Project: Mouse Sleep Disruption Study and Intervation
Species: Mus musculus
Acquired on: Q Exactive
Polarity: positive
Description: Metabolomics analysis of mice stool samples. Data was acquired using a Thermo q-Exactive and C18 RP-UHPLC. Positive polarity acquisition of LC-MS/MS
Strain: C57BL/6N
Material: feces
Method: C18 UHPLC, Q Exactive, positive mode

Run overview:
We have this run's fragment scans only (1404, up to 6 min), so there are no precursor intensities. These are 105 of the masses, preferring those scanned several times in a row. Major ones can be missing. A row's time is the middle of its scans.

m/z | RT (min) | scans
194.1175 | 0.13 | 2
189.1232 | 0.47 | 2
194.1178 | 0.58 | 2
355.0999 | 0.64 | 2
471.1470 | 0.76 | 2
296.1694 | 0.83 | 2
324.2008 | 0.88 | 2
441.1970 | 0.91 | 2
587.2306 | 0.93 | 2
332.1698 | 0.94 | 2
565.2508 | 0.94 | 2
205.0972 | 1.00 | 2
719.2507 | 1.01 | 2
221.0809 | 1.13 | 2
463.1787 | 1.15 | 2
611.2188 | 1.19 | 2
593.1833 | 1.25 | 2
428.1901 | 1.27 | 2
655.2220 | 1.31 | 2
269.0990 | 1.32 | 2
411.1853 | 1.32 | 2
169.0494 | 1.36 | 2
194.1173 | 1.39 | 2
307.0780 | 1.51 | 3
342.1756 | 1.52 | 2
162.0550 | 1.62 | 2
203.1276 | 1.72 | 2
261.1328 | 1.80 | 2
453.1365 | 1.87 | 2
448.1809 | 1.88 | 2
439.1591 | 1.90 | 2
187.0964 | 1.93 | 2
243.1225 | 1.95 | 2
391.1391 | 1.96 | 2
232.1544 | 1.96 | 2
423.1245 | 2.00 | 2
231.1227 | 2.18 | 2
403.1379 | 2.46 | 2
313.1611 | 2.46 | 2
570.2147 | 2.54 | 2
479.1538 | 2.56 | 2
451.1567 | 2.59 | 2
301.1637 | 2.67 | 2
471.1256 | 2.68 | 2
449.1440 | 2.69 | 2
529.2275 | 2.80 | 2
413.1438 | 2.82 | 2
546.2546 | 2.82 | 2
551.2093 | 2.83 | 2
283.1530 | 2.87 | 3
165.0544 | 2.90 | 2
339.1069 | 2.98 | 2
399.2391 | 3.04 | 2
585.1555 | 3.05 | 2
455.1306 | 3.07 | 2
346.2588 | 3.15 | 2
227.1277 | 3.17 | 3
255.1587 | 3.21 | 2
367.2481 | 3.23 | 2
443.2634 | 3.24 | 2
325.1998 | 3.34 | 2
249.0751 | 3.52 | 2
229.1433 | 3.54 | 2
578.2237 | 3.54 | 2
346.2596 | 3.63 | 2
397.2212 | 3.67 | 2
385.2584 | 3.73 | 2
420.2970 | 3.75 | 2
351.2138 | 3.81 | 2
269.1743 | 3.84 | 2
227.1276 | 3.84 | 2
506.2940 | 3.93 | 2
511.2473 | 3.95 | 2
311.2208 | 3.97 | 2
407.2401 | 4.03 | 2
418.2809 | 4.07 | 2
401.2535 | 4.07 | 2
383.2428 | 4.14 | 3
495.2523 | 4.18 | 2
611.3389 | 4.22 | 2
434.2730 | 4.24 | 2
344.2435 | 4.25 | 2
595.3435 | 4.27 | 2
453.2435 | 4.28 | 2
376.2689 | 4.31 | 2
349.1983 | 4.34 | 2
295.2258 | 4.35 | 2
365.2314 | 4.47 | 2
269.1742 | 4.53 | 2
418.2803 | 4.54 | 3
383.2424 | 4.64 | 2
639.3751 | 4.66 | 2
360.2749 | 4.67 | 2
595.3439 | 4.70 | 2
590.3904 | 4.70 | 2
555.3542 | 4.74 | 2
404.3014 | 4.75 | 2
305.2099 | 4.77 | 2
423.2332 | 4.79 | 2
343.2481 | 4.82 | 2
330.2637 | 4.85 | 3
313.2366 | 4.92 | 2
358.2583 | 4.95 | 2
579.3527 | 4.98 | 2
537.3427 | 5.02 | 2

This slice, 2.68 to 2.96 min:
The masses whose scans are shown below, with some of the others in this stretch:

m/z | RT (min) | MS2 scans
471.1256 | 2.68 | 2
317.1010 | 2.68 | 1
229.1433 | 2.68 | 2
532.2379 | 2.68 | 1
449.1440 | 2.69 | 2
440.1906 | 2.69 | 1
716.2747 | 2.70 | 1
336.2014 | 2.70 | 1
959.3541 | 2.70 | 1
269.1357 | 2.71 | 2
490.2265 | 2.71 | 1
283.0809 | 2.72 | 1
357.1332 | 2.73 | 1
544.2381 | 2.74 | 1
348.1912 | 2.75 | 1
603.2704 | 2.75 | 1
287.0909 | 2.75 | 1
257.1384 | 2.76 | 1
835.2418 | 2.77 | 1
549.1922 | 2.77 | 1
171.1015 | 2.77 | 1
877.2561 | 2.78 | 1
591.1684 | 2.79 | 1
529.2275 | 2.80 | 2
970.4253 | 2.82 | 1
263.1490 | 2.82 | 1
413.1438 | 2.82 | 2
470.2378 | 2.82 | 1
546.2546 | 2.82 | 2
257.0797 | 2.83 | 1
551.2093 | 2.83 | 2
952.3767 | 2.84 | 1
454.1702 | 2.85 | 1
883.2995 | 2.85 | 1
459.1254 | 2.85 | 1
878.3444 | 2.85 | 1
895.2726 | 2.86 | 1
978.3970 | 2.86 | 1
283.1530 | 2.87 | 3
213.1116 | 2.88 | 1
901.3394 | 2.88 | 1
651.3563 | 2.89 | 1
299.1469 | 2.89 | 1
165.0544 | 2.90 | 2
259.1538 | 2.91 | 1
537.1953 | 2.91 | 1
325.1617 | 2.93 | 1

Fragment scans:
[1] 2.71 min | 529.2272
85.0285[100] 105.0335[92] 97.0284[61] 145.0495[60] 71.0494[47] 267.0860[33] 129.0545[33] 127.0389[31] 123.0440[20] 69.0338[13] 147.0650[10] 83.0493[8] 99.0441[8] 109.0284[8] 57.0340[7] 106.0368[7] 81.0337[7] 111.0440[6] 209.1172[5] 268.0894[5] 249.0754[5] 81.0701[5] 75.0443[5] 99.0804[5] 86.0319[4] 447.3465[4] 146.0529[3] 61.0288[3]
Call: Ion formula probably C25H37O12+. Confidence 0.51.
Fragment ions:
- m/z 57.0340 C3H5O+
- m/z 69.0338 C4H5O+
- m/z 71.0494 C4H7O+
- m/z 75.0443 C3H7O2+
- m/z 81.0337 C5H5O+
- m/z 81.0701 C6H9+
- m/z 83.0493 C5H7O+
- m/z 85.0285 C4H5O2+
- m/z 97.0284 C5H5O2+
- m/z 99.0441 C5H7O2+
- m/z 99.0804 C6H11O+
- m/z 105.0335 C7H5O+
- m/z 109.0284 C6H5O2+
- m/z 111.0440 C6H7O2+
- m/z 123.0440 C7H7O2+
- m/z 127.0389 C6H7O3+
- m/z 129.0545 C6H9O3+
- m/z 145.0495 C6H9O4+
- m/z 147.0650 C6H11O4+
- m/z 209.1172 C12H17O3+
- m/z 249.0754 C13H13O5+
- m/z 267.0860 C13H15O6+

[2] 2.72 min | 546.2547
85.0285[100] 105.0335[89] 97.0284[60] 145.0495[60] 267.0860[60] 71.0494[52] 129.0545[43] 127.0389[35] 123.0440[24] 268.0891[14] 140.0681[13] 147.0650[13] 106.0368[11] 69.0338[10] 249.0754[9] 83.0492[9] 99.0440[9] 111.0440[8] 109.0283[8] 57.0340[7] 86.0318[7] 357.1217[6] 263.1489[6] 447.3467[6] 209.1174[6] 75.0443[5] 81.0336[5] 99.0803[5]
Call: Ion C25H40NO12+, likely [M+NH4]+ of C25H36O12; structure open. Confidence 0.93.
Fragment ions:
- m/z 57.0340 C3H5O+
- m/z 69.0338 C4H5O+
- m/z 71.0494 C4H7O+
- m/z 75.0443 C3H7O2+
- m/z 81.0336 C5H5O+
- m/z 83.0492 C5H7O+
- m/z 85.0285 C4H5O2+
- m/z 97.0284 C5H5O2+
- m/z 99.0440 C5H7O2+
- m/z 99.0803 C6H11O+
- m/z 105.0335 C7H5O+
- m/z 109.0283 C6H5O2+
- m/z 111.0440 C6H7O2+
- m/z 123.0440 C7H7O2+
- m/z 127.0389 C6H7O3+
- m/z 129.0545 C6H9O3+
- m/z 145.0495 C6H9O4+
- m/z 147.0650 C6H11O4+
- m/z 209.1174 C12H17O3+
- m/z 249.0754 C13H13O5+
- m/z 263.1489 C12H23O6+
- m/z 267.0860 C13H15O6+

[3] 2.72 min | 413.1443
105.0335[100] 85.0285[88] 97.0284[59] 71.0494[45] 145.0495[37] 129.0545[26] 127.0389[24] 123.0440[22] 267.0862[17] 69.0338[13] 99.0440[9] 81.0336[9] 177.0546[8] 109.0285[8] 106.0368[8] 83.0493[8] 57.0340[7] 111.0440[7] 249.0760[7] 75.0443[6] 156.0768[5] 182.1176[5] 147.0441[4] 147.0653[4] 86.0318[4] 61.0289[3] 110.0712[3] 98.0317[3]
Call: The ion is C19H25O10+. Confidence 0.96.
Fragment ions:
- m/z 57.0340 C3H5O+
- m/z 69.0338 C4H5O+
- m/z 71.0494 C4H7O+
- m/z 75.0443 C3H7O2+
- m/z 81.0336 C5H5O+
- m/z 83.0493 C5H7O+
- m/z 85.0285 C4H5O2+
- m/z 97.0284 C5H5O2+
- m/z 99.0440 C5H7O2+
- m/z 105.0335 C7H5O+
- m/z 109.0285 C6H5O2+
- m/z 111.0440 C6H7O2+
- m/z 123.0440 C7H7O2+
- m/z 127.0389 C6H7O3+
- m/z 129.0545 C6H9O3+
- m/z 145.0495 C6H9O4+
- m/z 147.0441 C9H7O2+
- m/z 147.0653 C6H11O4+
- m/z 177.0546 C10H9O3+
- m/z 249.0760 C13H13O5+ (C6H12O5 lost)
- m/z 267.0862 C13H15O6+ (C6H10O4 lost)

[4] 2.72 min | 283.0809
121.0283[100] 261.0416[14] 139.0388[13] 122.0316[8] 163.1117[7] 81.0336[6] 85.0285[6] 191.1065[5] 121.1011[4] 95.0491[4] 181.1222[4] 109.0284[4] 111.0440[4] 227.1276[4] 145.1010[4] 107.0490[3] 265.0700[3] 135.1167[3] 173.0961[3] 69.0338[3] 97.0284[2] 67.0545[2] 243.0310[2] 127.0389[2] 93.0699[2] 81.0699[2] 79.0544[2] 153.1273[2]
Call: The ion is C13H15O7+. Confidence 1.00.
Fragment ions:
- m/z 81.0336 C5H5O+
- m/z 85.0285 C4H5O2+ (C9H10O5 lost)
- m/z 95.0491 C6H7O+ (C7H8O6 lost)
- m/z 121.0283 C7H5O2+ (C6H10O5 lost)
- m/z 121.1011 C9H13+ (C4H2O7 lost)
- m/z 139.0388 C7H7O3+ (C6H8O4 lost)

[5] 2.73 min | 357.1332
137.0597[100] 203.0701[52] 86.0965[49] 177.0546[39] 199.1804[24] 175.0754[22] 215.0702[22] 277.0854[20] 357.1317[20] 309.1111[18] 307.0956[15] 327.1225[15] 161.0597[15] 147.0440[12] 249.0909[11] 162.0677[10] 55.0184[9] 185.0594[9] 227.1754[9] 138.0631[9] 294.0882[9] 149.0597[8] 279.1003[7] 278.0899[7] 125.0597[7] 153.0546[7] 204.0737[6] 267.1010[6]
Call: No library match. No formula scored well. Precursor loses CH2O to 327.1225. Small ions: 86.0965 C5H12N+, 55.0184 C3H3O+. Often a marker: 86.0965 (leucine or isoleucine immonium); isomers are possible.

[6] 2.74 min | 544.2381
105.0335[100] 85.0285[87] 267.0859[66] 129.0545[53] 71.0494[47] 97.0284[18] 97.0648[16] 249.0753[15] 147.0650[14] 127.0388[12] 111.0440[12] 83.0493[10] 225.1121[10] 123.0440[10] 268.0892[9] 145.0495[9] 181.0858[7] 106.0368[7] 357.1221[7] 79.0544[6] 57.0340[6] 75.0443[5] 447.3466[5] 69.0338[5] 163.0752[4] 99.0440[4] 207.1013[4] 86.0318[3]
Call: Ion C25H38NO12+, likely [M+NH4]+ of C25H34O12; structure open. Confidence 0.77.
Fragment ions:
- m/z 57.0340 C3H5O+
- m/z 69.0338 C4H5O+
- m/z 71.0494 C4H7O+
- m/z 75.0443 C3H7O2+
- m/z 79.0544 C6H7+
- m/z 83.0493 C5H7O+
- m/z 85.0285 C4H5O2+
- m/z 97.0284 C5H5O2+
- m/z 97.0648 C6H9O+
- m/z 105.0335 C7H5O+
- m/z 111.0440 C6H7O2+
- m/z 123.0440 C7H7O2+
- m/z 127.0388 C6H7O3+
- m/z 129.0545 C6H9O3+
- m/z 145.0495 C6H9O4+
- m/z 147.0650 C6H11O4+
- m/z 181.0858 C10H13O3+
- m/z 225.1121 C12H17O4+
- m/z 249.0753 C13H13O5+
- m/z 267.0859 C13H15O6+

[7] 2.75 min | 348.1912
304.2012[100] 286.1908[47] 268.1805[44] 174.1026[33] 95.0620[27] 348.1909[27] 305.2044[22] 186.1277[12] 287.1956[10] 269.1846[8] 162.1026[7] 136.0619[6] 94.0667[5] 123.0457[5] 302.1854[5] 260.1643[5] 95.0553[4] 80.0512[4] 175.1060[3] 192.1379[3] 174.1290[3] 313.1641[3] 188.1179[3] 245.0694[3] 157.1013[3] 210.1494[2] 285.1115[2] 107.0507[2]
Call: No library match. Tentative formulas, best first: C18H26N3O4+ 0.79. The first would be C18H25N3O4 as [M+H]+. If C18H26N3O4+: assigned product ions: 304.2012 C17H26N3O2+, 302.1854 C17H24N3O2+, 286.1908 C17H24N3O+, 268.1805 C17H22N3+, 260.1643 C16H22NO2+, 186.1277 C13H16N+, 174.1026 C10H12N3+, 162.1026 C9H12N3+. Precursor loses CO2 to 304.2012.

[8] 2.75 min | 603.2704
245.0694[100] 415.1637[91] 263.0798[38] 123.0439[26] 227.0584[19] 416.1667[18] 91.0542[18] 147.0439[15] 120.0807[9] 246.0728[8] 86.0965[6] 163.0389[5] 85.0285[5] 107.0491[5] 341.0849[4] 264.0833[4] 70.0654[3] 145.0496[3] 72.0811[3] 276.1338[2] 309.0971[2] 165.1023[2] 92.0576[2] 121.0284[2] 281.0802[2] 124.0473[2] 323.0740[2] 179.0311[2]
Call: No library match. No formula scored well. Small ions: 120.0807 C8H10N+, 91.0542 C7H7+, 86.0965 C5H12N+, 85.0285 C4H5O2+. Often a marker: 91.0542 (benzyl or tropylium); isomers are possible.

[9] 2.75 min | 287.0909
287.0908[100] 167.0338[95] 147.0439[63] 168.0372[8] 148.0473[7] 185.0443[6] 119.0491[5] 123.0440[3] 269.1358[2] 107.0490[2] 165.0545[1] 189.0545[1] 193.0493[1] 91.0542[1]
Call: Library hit: Sakuranetin; C16H14O5; [M+H]+; COc1cc(O)c2c(c1)OC(c1ccc(O)cc1)CC2=O. Class: Flavonoids.
Fragment ions:
- m/z 91.0542 C7H7+ benzyl/tropylium
- m/z 107.0490 C7H7O+ (C9H8O4 lost)
- m/z 119.0491 C8H7O+ (C8H8O4 lost)
- m/z 123.0440 C7H7O2+ (C9H8O3 lost)
- m/z 147.0439 C9H7O2+ (C7H8O3 lost)
- m/z 165.0545 C9H9O3+ (C7H6O2 lost)
- m/z 167.0338 C8H7O4+ (C8H8O lost)
- m/z 287.0908 C16H15O5+ (precursor)

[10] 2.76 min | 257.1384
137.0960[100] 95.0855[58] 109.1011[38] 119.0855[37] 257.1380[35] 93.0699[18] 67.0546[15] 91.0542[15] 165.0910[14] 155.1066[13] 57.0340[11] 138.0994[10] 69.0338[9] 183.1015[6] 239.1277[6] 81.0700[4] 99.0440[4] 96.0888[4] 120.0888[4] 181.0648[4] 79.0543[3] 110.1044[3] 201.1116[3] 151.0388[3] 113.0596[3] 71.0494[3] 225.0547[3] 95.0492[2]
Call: The ion is C13H21O5+. Confidence 0.90.
Fragment ions:
- m/z 57.0340 C3H5O+
- m/z 67.0546 C5H7+ (C8H14O5 lost)
- m/z 69.0338 C4H5O+ (C9H16O4 lost)
- m/z 81.0700 C6H9+ (C7H12O5 lost)
- m/z 91.0542 C7H7+ (C6H14O5 lost)
- m/z 93.0699 C7H9+ (C6H12O5 lost)
- m/z 95.0855 C7H11+ (C6H10O5 lost)
- m/z 99.0440 C5H7O2+ (C8H14O3 lost)
- m/z 109.1011 C8H13+ (C5H8O5 lost)
- m/z 119.0855 C9H11+ (C4H10O5 lost)
- m/z 137.0960 C9H13O+ (C4H8O4 lost)
- m/z 155.1066 C9H15O2+ (C4H6O3 lost)
- m/z 165.0910 C10H13O2+ (C3H8O3 lost)
- m/z 183.1015 C10H15O3+ (C3H6O2 lost)
- m/z 239.1277 C13H19O4+ (H2O lost)
- m/z 257.1380 C13H21O5+ (precursor)

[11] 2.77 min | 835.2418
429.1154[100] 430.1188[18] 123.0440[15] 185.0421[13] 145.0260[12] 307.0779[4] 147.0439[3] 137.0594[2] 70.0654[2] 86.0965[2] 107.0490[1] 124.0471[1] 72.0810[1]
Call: Ion formula probably C40H44NaO18+. Confidence 0.80.
Fragment ions:
- m/z 123.0440 C7H7O2+
- m/z 145.0260 C7H6NaO2+
- m/z 185.0421 C6H10NaO5+
- m/z 429.1154 C20H22NaO9+

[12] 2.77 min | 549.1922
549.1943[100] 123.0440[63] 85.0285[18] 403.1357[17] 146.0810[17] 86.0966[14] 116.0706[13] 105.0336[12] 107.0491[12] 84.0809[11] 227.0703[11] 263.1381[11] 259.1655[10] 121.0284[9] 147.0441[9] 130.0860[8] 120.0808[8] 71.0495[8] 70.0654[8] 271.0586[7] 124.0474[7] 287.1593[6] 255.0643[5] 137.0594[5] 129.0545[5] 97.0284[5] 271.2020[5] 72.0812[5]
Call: Appears at about the same time as scan 6, and together they fit one molecule, C25H34O12, as [M+NH4]+ there and [M+Na]+ here. Going by this scan only: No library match. Tentative formulas, best first: C22H33N2O14+ 0.37. Precursor loses C6H10O4 to 403.1357. Small ions: 146.0810 C6H12NO3+, 120.0808 C8H10N+, 116.0706 C5H10NO2+, 86.0966 C5H12N+, 85.0285 C4H5O2+, 84.0809 C5H10N+, 72.0812 C4H10N+, 71.0495 C4H7O+, 70.0654 C4H8N+. Often a marker: 86.0966 (leucine or isoleucine immonium), 84.0809 (lysine or pipecolate immonium); isomers are possible.

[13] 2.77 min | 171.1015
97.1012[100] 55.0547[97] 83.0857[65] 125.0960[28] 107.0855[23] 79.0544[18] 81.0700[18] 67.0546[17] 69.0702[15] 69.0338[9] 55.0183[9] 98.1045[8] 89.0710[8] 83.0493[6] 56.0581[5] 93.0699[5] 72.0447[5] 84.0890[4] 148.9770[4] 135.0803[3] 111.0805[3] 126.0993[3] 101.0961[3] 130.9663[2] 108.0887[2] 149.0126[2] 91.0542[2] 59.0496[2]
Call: The ion is C9H15O3+. Confidence 1.00. Class: Lactones.
Fragment ions:
- m/z 55.0183 C3H3O+ (C6H12O2 lost)
- m/z 55.0547 C4H7+ (C5H8O3 lost)
- m/z 67.0546 C5H7+ (C4H8O3 lost)
- m/z 69.0338 C4H5O+ (C5H10O2 lost)
- m/z 69.0702 C5H9+ (C4H6O3 lost)
- m/z 79.0544 C6H7+ (C3H8O3 lost)
- m/z 81.0700 C6H9+ (C3H6O3 lost)
- m/z 83.0493 C5H7O+ (C4H8O2 lost)
- m/z 83.0857 C6H11+ (C3H4O3 lost)
- m/z 93.0699 C7H9+ (C2H6O3 lost)
- m/z 97.1012 C7H13+ (C2H2O3 lost)
- m/z 107.0855 C8H11+ (CH2O2 + H2O lost)
- m/z 125.0960 C8H13O+ (CH2O2 lost)

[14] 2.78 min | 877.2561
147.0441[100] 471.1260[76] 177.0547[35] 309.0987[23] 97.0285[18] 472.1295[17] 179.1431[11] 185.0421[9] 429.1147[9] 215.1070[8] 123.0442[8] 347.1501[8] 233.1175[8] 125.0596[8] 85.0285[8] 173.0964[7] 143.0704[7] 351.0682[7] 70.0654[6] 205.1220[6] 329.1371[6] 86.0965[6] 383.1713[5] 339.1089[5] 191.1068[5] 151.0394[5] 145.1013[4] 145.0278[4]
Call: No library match. No formula scored well. Small ions: 143.0704 C7H11O3+, 123.0442 C7H7O2+, 97.0285 C5H5O2+, 86.0965 C5H12N+, 85.0285 C4H5O2+, 70.0654 C4H8N+.

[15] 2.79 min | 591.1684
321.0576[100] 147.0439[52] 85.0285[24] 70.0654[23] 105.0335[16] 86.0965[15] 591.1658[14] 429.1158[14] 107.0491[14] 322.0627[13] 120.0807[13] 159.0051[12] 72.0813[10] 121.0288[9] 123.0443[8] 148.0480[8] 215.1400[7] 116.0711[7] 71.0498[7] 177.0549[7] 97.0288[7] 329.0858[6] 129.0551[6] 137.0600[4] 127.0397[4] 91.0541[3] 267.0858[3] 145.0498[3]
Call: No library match. No formula scored well. Precursor loses C6H10O5 to 429.1158. Small ions: 129.0551 C6H9O3+, 123.0443 C7H7O2+, 120.0807 C8H10N+, 116.0711 C5H10NO2+, 97.0288 C5H5O2+, 86.0965 C5H12N+, 85.0285 C4H5O2+, 72.0813 C4H10N+, 71.0498 C4H7O+, 70.0654 C4H8N+. Often a marker: 86.0965 (leucine or isoleucine immonium), 70.0654 (proline immonium); isomers are possible.

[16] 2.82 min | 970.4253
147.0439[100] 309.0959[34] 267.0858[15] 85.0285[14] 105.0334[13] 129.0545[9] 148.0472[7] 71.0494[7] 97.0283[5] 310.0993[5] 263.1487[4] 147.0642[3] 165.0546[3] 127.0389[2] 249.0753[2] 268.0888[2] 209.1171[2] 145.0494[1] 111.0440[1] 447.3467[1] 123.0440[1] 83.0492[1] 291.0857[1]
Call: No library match. No formula scored well. Small ions: 85.0285 C4H5O2+, 71.0494 C4H7O+.

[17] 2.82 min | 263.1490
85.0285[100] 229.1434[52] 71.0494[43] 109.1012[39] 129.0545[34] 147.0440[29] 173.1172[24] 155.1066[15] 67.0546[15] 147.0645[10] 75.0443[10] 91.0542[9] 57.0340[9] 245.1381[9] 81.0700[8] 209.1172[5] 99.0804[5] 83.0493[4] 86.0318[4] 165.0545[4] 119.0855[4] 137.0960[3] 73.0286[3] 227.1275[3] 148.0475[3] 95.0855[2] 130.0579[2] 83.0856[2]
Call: Ion C12H23O6+, likely [M+H]+ of C12H22O6; structure open. Confidence 0.89.
Fragment ions:
- m/z 57.0340 C3H5O+
- m/z 67.0546 C5H7+ (C7H16O6 lost)
- m/z 71.0494 C4H7O+ (C8H16O5 lost)
- m/z 75.0443 C3H7O2+ (C9H16O4 lost)
- m/z 81.0700 C6H9+ (C6H14O6 lost)
- m/z 83.0493 C5H7O+ (C7H16O5 lost)
- m/z 85.0285 C4H5O2+ (C8H18O4 lost)
- m/z 91.0542 C7H7+
- m/z 99.0804 C6H11O+ (C6H12O5 lost)
- m/z 109.1012 C8H13+ (C4H10O6 lost)
- m/z 129.0545 C6H9O3+ (C6H14O3 lost)
- m/z 147.0440 C9H7O2+
- m/z 147.0645 C6H11O4+ (C6H12O2 lost)
- m/z 155.1066 C9H15O2+ (C3H8O4 lost)
- m/z 165.0545 C9H9O3+
- m/z 173.1172 C9H17O3+ (C3H6O3 lost)
- m/z 209.1172 C12H17O3+ (3 H2O lost)
- m/z 245.1381 C12H21O5+ (H2O lost)
Structure candidates for C12H22O6 [M+H]+, most likely first:
- CC1OC(OC2CCCCC2O)C(O)C(O)C1O: 27%
- 2-(4-hydroxycyclohexyl)oxy-6-methyloxane-3,4,5-triol, CC1OC(OC2CCC(O)CC2)C(O)C(O)C1O: 6%
- none of these: 67%

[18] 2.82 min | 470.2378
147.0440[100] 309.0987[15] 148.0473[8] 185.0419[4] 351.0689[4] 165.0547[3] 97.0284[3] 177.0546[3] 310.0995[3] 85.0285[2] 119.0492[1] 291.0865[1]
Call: Ion C23H36NO9+, likely [M+NH4]+ of C23H32O9; structure open. Confidence 0.97. Class: Fatty Acyls.
Fragment ions:
- m/z 147.0440 C9H7O2+

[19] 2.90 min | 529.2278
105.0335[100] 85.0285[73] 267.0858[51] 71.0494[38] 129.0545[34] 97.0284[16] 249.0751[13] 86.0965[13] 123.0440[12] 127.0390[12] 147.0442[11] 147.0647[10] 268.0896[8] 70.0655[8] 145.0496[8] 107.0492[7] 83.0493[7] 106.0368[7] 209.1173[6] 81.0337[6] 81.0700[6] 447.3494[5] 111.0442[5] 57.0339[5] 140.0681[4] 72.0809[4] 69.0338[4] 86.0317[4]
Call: Appears at about the same time as scan 2, and the two masses fit one molecule, C25H36O12, as [M+NH4]+ there and [M+H]+ here. Without that clue: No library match. No formula scored well. Small ions: 111.0442 C6H7O2+, 86.0965 C5H12N+, 85.0285 C4H5O2+, 83.0493 C5H7O+, 81.0700 C6H9+, 81.0337 C5H5O+, 71.0494 C4H7O+, 70.0655 C4H8N+, 57.0339 C3H5O+.

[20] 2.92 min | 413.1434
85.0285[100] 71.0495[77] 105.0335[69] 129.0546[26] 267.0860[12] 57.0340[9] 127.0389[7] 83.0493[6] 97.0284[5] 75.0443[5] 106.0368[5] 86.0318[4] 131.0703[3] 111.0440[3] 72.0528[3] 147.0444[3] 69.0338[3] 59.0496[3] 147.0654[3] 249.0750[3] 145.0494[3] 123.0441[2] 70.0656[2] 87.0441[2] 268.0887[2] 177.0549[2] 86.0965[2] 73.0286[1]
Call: The ion is C19H25O10+. Confidence 0.96.
Fragment ions:
- m/z 57.0340 C3H5O+
- m/z 71.0495 C4H7O+
- m/z 75.0443 C3H7O2+
- m/z 83.0493 C5H7O+
- m/z 85.0285 C4H5O2+
- m/z 97.0284 C5H5O2+
- m/z 105.0335 C7H5O+
- m/z 127.0389 C6H7O3+
- m/z 129.0546 C6H9O3+
- m/z 267.0860 C13H15O6+ (C6H10O4 lost)

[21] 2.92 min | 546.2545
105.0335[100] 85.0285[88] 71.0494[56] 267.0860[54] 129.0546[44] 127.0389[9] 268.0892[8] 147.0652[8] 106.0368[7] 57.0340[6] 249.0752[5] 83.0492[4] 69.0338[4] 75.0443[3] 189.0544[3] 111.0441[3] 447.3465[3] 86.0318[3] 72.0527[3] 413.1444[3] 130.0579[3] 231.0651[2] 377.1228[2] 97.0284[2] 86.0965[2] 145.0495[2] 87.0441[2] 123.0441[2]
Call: Ion C25H40NO12+, likely [M+NH4]+ of C25H36O12; structure open. Confidence 0.93.
Fragment ions:
- m/z 57.0340 C3H5O+
- m/z 71.0494 C4H7O+
- m/z 83.0492 C5H7O+
- m/z 85.0285 C4H5O2+
- m/z 105.0335 C7H5O+
- m/z 127.0389 C6H7O3+
- m/z 129.0546 C6H9O3+
- m/z 147.0652 C6H11O4+
- m/z 249.0752 C13H13O5+
- m/z 267.0860 C13H15O6+

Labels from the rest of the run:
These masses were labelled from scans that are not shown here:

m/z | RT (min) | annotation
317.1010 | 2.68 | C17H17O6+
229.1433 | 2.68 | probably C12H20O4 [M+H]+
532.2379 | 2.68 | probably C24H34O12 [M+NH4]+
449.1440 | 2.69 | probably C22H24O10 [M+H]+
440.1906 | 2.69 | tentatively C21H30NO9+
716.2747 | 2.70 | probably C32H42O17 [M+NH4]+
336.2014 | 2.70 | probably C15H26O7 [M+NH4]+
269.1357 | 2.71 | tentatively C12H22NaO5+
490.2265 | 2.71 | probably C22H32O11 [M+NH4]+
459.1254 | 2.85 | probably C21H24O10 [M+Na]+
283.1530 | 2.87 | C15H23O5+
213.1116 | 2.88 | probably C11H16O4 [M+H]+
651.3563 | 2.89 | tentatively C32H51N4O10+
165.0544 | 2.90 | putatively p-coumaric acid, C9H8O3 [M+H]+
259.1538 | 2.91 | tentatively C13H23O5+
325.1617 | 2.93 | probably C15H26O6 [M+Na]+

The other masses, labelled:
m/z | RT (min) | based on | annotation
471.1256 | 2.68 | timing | probably [M+Na]+ of the molecule that gives 449.1440 (C22H24O10)
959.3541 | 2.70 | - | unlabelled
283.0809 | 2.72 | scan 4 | C13H15O7+
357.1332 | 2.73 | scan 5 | unlabelled
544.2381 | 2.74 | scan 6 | probably C25H34O12 [M+NH4]+
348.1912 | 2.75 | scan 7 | unlabelled
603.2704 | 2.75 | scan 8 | unlabelled
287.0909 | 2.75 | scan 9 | putatively Sakuranetin, C16H14O5 [M+H]+
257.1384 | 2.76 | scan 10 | C13H21O5+
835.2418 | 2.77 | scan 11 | tentatively C40H44NaO18+
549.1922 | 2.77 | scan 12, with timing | probably [M+Na]+ of the molecule that gives 544.2381 (C25H34O12)
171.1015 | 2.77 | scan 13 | C9H15O3+
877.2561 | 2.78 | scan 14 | unlabelled
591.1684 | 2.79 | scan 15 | unlabelled
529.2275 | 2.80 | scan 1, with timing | probably [M+H]+ of the molecule that gives 546.2546 (C25H36O12)
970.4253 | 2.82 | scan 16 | unlabelled
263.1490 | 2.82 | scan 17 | probably C12H22O6 [M+H]+
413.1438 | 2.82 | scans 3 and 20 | C19H25O10+
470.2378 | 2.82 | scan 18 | probably C23H32O9 [M+NH4]+
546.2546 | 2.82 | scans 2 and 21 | probably C25H36O12 [M+NH4]+
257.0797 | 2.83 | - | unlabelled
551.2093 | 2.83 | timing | probably [M+Na]+ of the molecule that gives 546.2546 (C25H36O12)
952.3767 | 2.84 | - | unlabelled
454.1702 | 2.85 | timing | probably [M+NH4]+ of the molecule that gives 459.1254 (C21H24O10)
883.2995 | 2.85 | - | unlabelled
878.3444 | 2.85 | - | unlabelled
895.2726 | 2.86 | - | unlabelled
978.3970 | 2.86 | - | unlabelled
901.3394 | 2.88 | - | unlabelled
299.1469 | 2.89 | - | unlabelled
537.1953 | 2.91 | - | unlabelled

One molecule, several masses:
- At 2.69 min, 2 masses probably come from one molecule, C22H24O10: 449.1440 [M+H]+ and 471.1256 [M+Na]+.
- At 2.74 min, 2 masses probably come from one molecule, C25H34O12: 544.2381 [M+NH4]+ and 549.1922 [M+Na]+.
- At 2.82 min, 3 masses probably come from one molecule, C25H36O12: 546.2546 [M+NH4]+, 529.2275 [M+H]+ and 551.2093 [M+Na]+.
- At 2.85 min, 2 masses probably come from one molecule, C21H24O10: 459.1254 [M+Na]+ and 454.1702 [M+NH4]+.